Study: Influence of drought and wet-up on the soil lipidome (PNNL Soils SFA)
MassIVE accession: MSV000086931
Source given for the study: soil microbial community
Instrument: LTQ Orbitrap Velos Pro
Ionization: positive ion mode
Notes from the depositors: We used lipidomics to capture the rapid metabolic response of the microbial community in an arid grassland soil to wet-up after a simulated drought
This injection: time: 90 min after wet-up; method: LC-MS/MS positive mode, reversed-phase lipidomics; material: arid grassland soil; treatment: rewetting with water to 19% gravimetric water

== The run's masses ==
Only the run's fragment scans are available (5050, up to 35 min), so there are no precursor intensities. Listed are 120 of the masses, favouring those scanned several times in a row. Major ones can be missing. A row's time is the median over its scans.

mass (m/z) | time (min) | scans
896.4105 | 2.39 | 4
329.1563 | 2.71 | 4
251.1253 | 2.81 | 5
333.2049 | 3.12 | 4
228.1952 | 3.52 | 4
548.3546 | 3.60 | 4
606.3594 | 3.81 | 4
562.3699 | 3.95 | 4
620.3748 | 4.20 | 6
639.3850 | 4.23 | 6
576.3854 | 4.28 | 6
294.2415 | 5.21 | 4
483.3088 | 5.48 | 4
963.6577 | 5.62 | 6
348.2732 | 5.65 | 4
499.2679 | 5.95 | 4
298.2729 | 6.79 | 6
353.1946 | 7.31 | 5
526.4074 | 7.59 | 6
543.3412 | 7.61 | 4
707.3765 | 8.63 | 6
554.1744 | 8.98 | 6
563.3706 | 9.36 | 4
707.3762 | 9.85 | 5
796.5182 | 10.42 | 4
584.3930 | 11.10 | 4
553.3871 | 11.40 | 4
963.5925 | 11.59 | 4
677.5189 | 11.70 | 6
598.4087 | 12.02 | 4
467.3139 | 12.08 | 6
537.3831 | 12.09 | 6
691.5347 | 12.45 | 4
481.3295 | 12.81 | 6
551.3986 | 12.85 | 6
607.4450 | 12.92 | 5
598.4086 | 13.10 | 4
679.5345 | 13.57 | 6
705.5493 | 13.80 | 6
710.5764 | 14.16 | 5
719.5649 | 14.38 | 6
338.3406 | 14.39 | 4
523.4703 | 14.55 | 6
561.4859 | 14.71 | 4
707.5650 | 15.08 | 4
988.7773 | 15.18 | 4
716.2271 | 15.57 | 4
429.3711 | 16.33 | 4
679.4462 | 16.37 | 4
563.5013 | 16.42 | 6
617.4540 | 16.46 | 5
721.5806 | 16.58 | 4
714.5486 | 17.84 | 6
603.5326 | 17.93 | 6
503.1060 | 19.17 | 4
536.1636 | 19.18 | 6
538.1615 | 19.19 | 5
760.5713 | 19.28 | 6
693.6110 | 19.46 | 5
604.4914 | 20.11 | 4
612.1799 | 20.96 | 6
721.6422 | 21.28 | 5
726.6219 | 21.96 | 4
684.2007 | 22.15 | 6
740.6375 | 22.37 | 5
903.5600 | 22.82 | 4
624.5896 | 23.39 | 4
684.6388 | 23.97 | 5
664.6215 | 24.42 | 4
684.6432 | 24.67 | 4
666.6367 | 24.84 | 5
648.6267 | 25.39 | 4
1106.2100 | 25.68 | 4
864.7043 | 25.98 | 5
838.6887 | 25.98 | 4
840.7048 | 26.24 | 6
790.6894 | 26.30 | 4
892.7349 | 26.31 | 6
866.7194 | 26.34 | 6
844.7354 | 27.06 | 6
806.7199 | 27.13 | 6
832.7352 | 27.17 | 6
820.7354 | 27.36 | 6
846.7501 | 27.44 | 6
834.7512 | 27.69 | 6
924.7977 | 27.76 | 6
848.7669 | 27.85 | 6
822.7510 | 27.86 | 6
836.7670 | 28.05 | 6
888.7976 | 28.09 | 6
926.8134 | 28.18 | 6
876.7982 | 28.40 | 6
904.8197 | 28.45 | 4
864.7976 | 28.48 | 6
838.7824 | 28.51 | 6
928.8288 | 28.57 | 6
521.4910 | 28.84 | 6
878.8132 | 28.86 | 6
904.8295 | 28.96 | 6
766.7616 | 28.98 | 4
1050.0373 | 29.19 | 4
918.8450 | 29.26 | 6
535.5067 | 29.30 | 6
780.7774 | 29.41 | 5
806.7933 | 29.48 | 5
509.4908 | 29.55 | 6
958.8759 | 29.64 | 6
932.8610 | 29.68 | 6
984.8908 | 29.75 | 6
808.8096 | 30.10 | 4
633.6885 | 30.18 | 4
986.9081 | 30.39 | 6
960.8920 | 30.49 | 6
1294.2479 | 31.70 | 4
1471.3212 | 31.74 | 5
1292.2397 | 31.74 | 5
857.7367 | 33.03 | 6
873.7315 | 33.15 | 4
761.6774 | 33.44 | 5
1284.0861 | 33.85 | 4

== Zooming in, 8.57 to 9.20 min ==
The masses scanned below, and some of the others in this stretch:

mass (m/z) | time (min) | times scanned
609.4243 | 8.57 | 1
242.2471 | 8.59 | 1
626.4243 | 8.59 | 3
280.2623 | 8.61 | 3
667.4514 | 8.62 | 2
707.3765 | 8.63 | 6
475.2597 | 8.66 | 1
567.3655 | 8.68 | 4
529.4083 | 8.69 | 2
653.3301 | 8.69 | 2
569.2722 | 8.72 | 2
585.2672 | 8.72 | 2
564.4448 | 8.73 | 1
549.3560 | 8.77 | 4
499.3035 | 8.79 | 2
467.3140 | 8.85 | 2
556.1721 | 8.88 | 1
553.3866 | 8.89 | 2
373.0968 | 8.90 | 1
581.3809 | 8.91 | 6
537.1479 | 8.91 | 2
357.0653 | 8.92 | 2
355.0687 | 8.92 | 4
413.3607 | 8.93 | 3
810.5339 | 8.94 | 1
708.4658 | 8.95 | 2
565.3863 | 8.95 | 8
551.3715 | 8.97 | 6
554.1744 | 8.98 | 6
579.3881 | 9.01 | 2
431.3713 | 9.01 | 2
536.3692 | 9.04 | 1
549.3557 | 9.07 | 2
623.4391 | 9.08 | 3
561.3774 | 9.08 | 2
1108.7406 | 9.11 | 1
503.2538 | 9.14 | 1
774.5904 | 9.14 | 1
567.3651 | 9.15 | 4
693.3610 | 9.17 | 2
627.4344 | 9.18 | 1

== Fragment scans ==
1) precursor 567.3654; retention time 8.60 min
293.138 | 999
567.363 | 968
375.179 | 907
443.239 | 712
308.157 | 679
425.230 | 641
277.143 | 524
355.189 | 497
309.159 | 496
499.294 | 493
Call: Ion C35H51O6+, likely [M+H]+ of C35H50O6; structure open.
Fragment ions: m/z 277.143 C16H21O4+; m/z 293.138 C16H21O5+; m/z 355.189 C22H27O4+; m/z 375.179 C21H27O6+ (C14H24 lost); m/z 425.230 C26H33O5+ (C9H18O lost); m/z 443.239 C26H35O6+ (C9H16 lost); m/z 567.363 C35H51O6+ (precursor)

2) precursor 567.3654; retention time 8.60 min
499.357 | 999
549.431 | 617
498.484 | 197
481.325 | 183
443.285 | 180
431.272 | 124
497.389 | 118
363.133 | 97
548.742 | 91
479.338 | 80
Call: Best ion formula, uncertain: C35H51O6+. A better scan would help confirm this. Much of the strong signal is not assigned to this ion.

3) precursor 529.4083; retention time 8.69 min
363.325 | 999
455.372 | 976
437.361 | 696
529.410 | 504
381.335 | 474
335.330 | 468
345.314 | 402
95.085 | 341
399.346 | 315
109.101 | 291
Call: Best ion formula, uncertain: C30H57O7+.
Fragment ions: m/z 95.085 C7H11+; m/z 109.101 C8H13+; m/z 335.330 C23H43O+ (C7H14O6 lost); m/z 363.325 C24H43O2+ (C6H14O5 lost); m/z 381.335 C24H45O3+ (C6H12O4 lost); m/z 399.346 C24H47O4+ (C6H10O3 lost); m/z 437.361 C27H49O4+ (C3H8O3 lost); m/z 455.372 C27H51O5+ (C3H6O2 lost); m/z 529.410 C30H57O7+ (precursor)

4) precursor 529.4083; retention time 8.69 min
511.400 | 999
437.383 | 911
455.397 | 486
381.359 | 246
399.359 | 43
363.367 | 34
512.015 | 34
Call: Precursor loses H2O to 511.400. Candidate ion formulas, none certain: C31H53N4O3+ 0.44. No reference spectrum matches.

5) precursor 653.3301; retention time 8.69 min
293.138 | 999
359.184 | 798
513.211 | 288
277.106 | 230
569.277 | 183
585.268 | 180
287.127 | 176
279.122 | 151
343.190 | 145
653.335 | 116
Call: Best ion formula, uncertain: C33H50N4NaO6S+. A better scan would help confirm this.
Ranked candidates for C33H50N4O6S [M+Na]+: Remikiren, CC(C)(C)S(=O)(=O)CC(Cc1ccccc1)C(=O)NC(Cc1cnc[nH]1)C(=O)NC(CC1CCCCC1)C(O)C(O)C1CC1 (25%); not listed (75%)
Fragment ions: m/z 513.211 C24H34N4NaO5S+ (C9H16O lost); m/z 585.268 C28H42N4NaO6S+ (C5H8 lost); m/z 653.335 C33H50N4NaO6S+ (precursor)

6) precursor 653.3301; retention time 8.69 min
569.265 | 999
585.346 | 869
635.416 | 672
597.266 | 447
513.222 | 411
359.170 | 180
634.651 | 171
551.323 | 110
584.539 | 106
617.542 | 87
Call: Best ion formula, uncertain: C33H50N4NaO6S+. A better scan would help confirm this.
Ranked candidates for C33H50N4O6S [M+Na]+: Remikiren, CC(C)(C)S(=O)(=O)CC(Cc1ccccc1)C(=O)NC(Cc1cnc[nH]1)C(=O)NC(CC1CCCCC1)C(O)C(O)C1CC1 (25%); not listed (75%)
Fragment ions: m/z 585.346 C32H49N4O4S+ (CHNaO2 lost)

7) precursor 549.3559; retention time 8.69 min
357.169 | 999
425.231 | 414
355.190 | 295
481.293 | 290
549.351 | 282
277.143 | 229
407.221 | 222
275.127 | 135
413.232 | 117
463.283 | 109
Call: Best ion formula, uncertain: C36H45N4O+. A better scan would help confirm this.
Fragment ions: m/z 275.127 C17H15N4+; m/z 277.143 C17H17N4+; m/z 355.190 C23H23N4+ (C13H22O lost); m/z 357.169 C22H21N4O+ (C14H24 lost); m/z 407.221 C27H27N4+ (C9H18O lost); m/z 413.232 C26H29N4O+ (C10H16 lost); m/z 425.231 C27H29N4O+ (C9H16 lost); m/z 463.283 C31H35N4+ (C5H10O lost); m/z 481.293 C31H37N4O+ (C5H8 lost); m/z 549.351 C36H45N4O+ (precursor)

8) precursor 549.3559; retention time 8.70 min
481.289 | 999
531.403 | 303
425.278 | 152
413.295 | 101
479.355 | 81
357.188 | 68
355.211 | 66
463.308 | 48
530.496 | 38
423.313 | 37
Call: Best ion formula, uncertain: C36H45N4O+. Much of the strong signal is not assigned to this ion.

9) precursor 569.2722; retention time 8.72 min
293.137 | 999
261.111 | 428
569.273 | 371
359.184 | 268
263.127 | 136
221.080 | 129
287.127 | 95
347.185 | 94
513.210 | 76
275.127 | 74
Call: Candidate ion formulas, none certain: C32H41O9+ 0.78. Top candidate: [M+H]+ of C32H40O9. Assuming C32H41O9+: peaks explained: 513.210 C28H33O9+, 359.184 C21H27O5+, 347.185 C20H27O5+, 293.137 C16H21O5+, 287.127 C17H19O4+, 275.127 C16H19O4+, 263.127 C15H19O4+, 261.111 C15H17O4+, 221.080 C12H13O4+. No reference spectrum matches.

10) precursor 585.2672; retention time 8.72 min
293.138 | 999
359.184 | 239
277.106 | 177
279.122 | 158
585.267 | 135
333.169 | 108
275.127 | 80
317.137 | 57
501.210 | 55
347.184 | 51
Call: The ion at 293.138 would be the monomer if this is a proton-bound dimer. Candidate ion formulas, none certain: C32H41O10+ 0.79. Assuming C32H41O10+: fragments: 501.210 C27H33O9+, 359.184 C21H27O5+, 347.184 C20H27O5+, 333.169 C19H25O5+, 317.137 C18H21O5+, 293.138 C16H21O5+, 279.122 C15H19O5+, 277.106 C15H17O5+, 275.127 C16H19O4+. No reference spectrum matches.

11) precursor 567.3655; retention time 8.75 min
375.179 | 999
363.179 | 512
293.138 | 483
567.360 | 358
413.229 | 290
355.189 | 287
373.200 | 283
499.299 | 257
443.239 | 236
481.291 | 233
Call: Ion C35H51O6+, likely [M+H]+ of C35H50O6; structure open.
Fragment ions: m/z 293.138 C16H21O5+; m/z 355.189 C22H27O4+; m/z 363.179 C20H27O6+; m/z 373.200 C22H29O5+ (C13H22O lost); m/z 375.179 C21H27O6+ (C14H24 lost); m/z 413.229 C25H33O5+ (C10H18O lost); m/z 567.360 C35H51O6+ (precursor)

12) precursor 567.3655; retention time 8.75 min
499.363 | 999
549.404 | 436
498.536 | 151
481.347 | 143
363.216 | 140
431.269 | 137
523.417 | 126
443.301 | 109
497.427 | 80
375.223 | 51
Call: Best ion formula, uncertain: C35H51O6+. A better scan would help confirm this. Much of the strong signal is not assigned to this ion.

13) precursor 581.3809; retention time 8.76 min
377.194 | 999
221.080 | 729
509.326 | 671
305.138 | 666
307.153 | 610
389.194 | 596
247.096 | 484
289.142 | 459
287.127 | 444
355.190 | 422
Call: Best ion formula, uncertain: C36H53O6+.
Fragment ions: m/z 221.080 C12H13O4+; m/z 247.096 C14H15O4+; m/z 287.127 C17H19O4+; m/z 289.142 C17H21O4+; m/z 305.138 C17H21O5+; m/z 307.153 C17H23O5+; m/z 355.190 C22H27O4+; m/z 377.194 C21H29O6+; m/z 389.194 C22H29O6+ (C14H24 lost); m/z 509.326 C32H45O5+ (C4H8O lost)

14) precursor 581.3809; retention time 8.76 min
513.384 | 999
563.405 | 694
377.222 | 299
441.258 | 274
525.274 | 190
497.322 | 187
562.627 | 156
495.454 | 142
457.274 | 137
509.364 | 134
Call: Best ion formula, uncertain: C36H53O6+. A better scan would help confirm this. Much of the strong signal is not assigned to this ion.

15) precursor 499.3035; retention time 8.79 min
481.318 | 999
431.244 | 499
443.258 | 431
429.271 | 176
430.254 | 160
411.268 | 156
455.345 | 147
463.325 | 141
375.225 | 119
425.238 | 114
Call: Best ion formula, uncertain: C30H43O6+. A better scan would help confirm this. Much of the strong signal is not assigned to this ion.

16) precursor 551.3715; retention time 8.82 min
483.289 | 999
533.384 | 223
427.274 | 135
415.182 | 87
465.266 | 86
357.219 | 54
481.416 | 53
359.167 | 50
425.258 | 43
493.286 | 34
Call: Best ion formula, uncertain: C35H51O5+. A better scan would help confirm this. Much of the strong signal is not assigned to this ion.

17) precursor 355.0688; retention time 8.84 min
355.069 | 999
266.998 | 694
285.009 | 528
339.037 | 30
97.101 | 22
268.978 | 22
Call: Reads as siloxane background ion.

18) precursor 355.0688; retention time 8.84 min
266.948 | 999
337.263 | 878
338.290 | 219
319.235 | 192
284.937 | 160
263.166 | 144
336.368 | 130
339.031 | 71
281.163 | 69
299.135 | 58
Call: Reads as siloxane background ion. A better scan would help confirm this.

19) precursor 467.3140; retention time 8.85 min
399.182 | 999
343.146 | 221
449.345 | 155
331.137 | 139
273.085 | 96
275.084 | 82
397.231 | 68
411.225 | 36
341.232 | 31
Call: The ion is C30H43O4+. A better scan would help confirm this. Much of the strong signal is not assigned to this ion.

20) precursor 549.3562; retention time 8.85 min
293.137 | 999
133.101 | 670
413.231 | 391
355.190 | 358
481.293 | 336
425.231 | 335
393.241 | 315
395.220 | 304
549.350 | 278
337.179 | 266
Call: Best ion formula, uncertain: C36H45N4O+. A better scan would help confirm this.
Fragment ions: m/z 133.101 C10H13+; m/z 293.137 C17H17N4O+; m/z 355.190 C23H23N4+ (C13H22O lost); m/z 395.220 C26H27N4+ (C10H18O lost); m/z 413.231 C26H29N4O+ (C10H16 lost); m/z 425.231 C27H29N4O+ (C9H16 lost); m/z 481.293 C31H37N4O+ (C5H8 lost)

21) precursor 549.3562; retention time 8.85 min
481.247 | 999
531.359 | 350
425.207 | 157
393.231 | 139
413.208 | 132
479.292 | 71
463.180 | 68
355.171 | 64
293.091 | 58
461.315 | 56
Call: Best ion formula, uncertain: C36H45N4O+. A better scan would help confirm this. Much of the strong signal is not assigned to this ion.

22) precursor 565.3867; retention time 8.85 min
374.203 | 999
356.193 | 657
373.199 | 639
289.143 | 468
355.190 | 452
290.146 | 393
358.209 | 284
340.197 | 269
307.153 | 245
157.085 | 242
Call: Best ion formula, uncertain: C36H53O5+.

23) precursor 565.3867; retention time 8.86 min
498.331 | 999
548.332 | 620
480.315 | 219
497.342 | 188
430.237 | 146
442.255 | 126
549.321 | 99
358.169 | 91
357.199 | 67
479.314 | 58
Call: Best ion formula, uncertain: C36H53O5+. A better scan would help confirm this.

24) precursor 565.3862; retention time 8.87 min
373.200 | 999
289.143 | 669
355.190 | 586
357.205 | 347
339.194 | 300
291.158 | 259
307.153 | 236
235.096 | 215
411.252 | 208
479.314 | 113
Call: Best ion formula, uncertain: C36H53O5+. Class: Prenol lipids.
Fragment ions: m/z 235.096 C13H15O4+; m/z 289.143 C17H21O4+; m/z 291.158 C17H23O4+; m/z 307.153 C17H23O5+; m/z 339.194 C22H27O3+; m/z 355.190 C22H27O4+; m/z 357.205 C22H29O4+; m/z 373.200 C22H29O5+ (C14H24 lost); m/z 411.252 C26H35O4+ (C10H18O lost); m/z 479.314 C31H43O4+ (C5H10O lost)

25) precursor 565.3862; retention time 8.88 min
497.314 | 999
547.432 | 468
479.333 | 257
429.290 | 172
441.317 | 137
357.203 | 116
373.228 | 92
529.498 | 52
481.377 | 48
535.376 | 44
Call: Best ion formula, uncertain: C36H53O5+. A better scan would help confirm this. Much of the strong signal is not assigned to this ion.

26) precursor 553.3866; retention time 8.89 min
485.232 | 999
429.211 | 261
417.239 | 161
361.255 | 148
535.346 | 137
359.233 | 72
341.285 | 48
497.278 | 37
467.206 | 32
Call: The ion is C35H53O5+. A better scan would help confirm this. Much of the strong signal is not assigned to this ion.

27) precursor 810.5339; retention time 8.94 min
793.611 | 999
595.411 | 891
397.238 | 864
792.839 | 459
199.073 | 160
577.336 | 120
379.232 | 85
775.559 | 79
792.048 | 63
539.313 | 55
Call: The ion is C44H76NO12+. A better scan would help confirm this.

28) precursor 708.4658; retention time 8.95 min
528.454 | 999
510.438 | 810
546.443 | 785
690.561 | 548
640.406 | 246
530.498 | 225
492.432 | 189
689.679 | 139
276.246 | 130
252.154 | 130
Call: Best ion formula, uncertain: C39H66NO10+. A better scan would help confirm this.
Fragment ions: m/z 492.432 C35H56O+•; m/z 528.454 C38H58N+; m/z 546.443 C38H58O2+•; m/z 640.406 C34H58NO10+ (C5H8 lost)

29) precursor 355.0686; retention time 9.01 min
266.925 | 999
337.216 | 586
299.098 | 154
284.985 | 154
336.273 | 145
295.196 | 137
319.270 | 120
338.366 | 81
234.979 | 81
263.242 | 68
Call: Reads as siloxane background ion. A better scan would help confirm this.

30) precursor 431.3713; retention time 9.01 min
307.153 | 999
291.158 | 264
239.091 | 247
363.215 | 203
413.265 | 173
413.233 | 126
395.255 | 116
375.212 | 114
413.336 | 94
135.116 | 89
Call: Small ions: 135.116 C10H15+. Formula: undetermined. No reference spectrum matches.

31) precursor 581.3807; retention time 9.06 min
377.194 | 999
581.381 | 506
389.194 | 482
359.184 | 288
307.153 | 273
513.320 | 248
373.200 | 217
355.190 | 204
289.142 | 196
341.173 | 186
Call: Best ion formula, uncertain: C36H53O6+.
Fragment ions: m/z 289.142 C17H21O4+; m/z 307.153 C17H23O5+; m/z 341.173 C21H25O4+; m/z 355.190 C22H27O4+; m/z 359.184 C21H27O5+; m/z 373.200 C22H29O5+; m/z 377.194 C21H29O6+; m/z 389.194 C22H29O6+ (C14H24 lost); m/z 513.320 C31H45O6+ (C5H8 lost); m/z 581.381 C36H53O6+ (precursor)

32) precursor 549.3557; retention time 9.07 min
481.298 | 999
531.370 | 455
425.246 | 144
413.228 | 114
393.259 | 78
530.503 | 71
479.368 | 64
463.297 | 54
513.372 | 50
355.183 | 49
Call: Best ion formula, uncertain: C36H45N4O+.

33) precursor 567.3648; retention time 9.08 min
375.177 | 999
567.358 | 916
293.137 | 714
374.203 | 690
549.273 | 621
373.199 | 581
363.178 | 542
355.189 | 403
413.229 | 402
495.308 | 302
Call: Formula: undetermined. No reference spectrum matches.

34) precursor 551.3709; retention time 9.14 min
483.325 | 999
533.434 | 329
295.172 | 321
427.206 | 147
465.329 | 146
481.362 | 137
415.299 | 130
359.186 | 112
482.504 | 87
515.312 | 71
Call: Best ion formula, uncertain: C35H51O5+. A better scan would help confirm this.

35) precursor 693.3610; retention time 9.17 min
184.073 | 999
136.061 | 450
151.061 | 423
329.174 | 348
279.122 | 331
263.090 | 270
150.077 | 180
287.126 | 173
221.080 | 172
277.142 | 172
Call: Small ions: 151.061 C6H7N4O+, 136.061 C5H6N5+. Formula: undetermined. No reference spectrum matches.

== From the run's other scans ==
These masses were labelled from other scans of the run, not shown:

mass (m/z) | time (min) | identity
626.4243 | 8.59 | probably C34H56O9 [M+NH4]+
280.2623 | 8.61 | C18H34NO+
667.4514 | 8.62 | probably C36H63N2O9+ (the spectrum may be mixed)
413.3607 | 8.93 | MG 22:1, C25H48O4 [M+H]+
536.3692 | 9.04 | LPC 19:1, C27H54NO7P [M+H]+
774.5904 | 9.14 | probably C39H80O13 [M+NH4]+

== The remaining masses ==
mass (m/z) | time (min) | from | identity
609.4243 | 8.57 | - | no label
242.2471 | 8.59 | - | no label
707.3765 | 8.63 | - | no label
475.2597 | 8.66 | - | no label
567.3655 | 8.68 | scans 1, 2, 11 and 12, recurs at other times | probably C35H50O6 [M+H]+ (perhaps background, or a peak's tail)
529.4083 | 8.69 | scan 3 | tentatively C30H57O7+
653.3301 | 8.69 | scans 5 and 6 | tentatively C33H50N4NaO6S+
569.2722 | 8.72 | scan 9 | no label
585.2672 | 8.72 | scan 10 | no label
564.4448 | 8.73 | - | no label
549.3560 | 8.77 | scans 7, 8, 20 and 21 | tentatively C36H45N4O+
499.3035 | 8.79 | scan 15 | tentatively C30H43O6+ (the spectrum may be mixed)
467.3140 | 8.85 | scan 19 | probably C30H43O4+ (the spectrum may be mixed)
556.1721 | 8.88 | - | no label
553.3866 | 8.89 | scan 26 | probably C35H53O5+ (the spectrum may be mixed)
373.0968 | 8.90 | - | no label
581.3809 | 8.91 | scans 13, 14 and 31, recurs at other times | tentatively C36H53O6+ (perhaps background, or a peak's tail)
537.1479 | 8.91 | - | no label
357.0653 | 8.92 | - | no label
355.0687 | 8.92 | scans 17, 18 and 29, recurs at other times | probably a siloxane background ion (perhaps background, or a peak's tail)
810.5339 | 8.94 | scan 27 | probably C44H76NO12+
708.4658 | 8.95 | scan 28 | tentatively C39H66NO10+
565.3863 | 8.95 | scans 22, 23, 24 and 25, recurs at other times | tentatively C36H53O5+ (perhaps background, or a peak's tail)
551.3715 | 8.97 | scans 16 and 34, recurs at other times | tentatively C35H51O5+ (the spectrum may be mixed) (perhaps background, or a peak's tail)
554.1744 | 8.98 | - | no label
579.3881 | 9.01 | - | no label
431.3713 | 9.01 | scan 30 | no label
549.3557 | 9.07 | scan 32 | tentatively C36H45N4O+
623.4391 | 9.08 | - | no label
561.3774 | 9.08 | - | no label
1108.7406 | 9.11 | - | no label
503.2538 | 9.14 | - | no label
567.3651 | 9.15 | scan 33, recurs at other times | no label (perhaps background, or a peak's tail)
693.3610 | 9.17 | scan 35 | no label
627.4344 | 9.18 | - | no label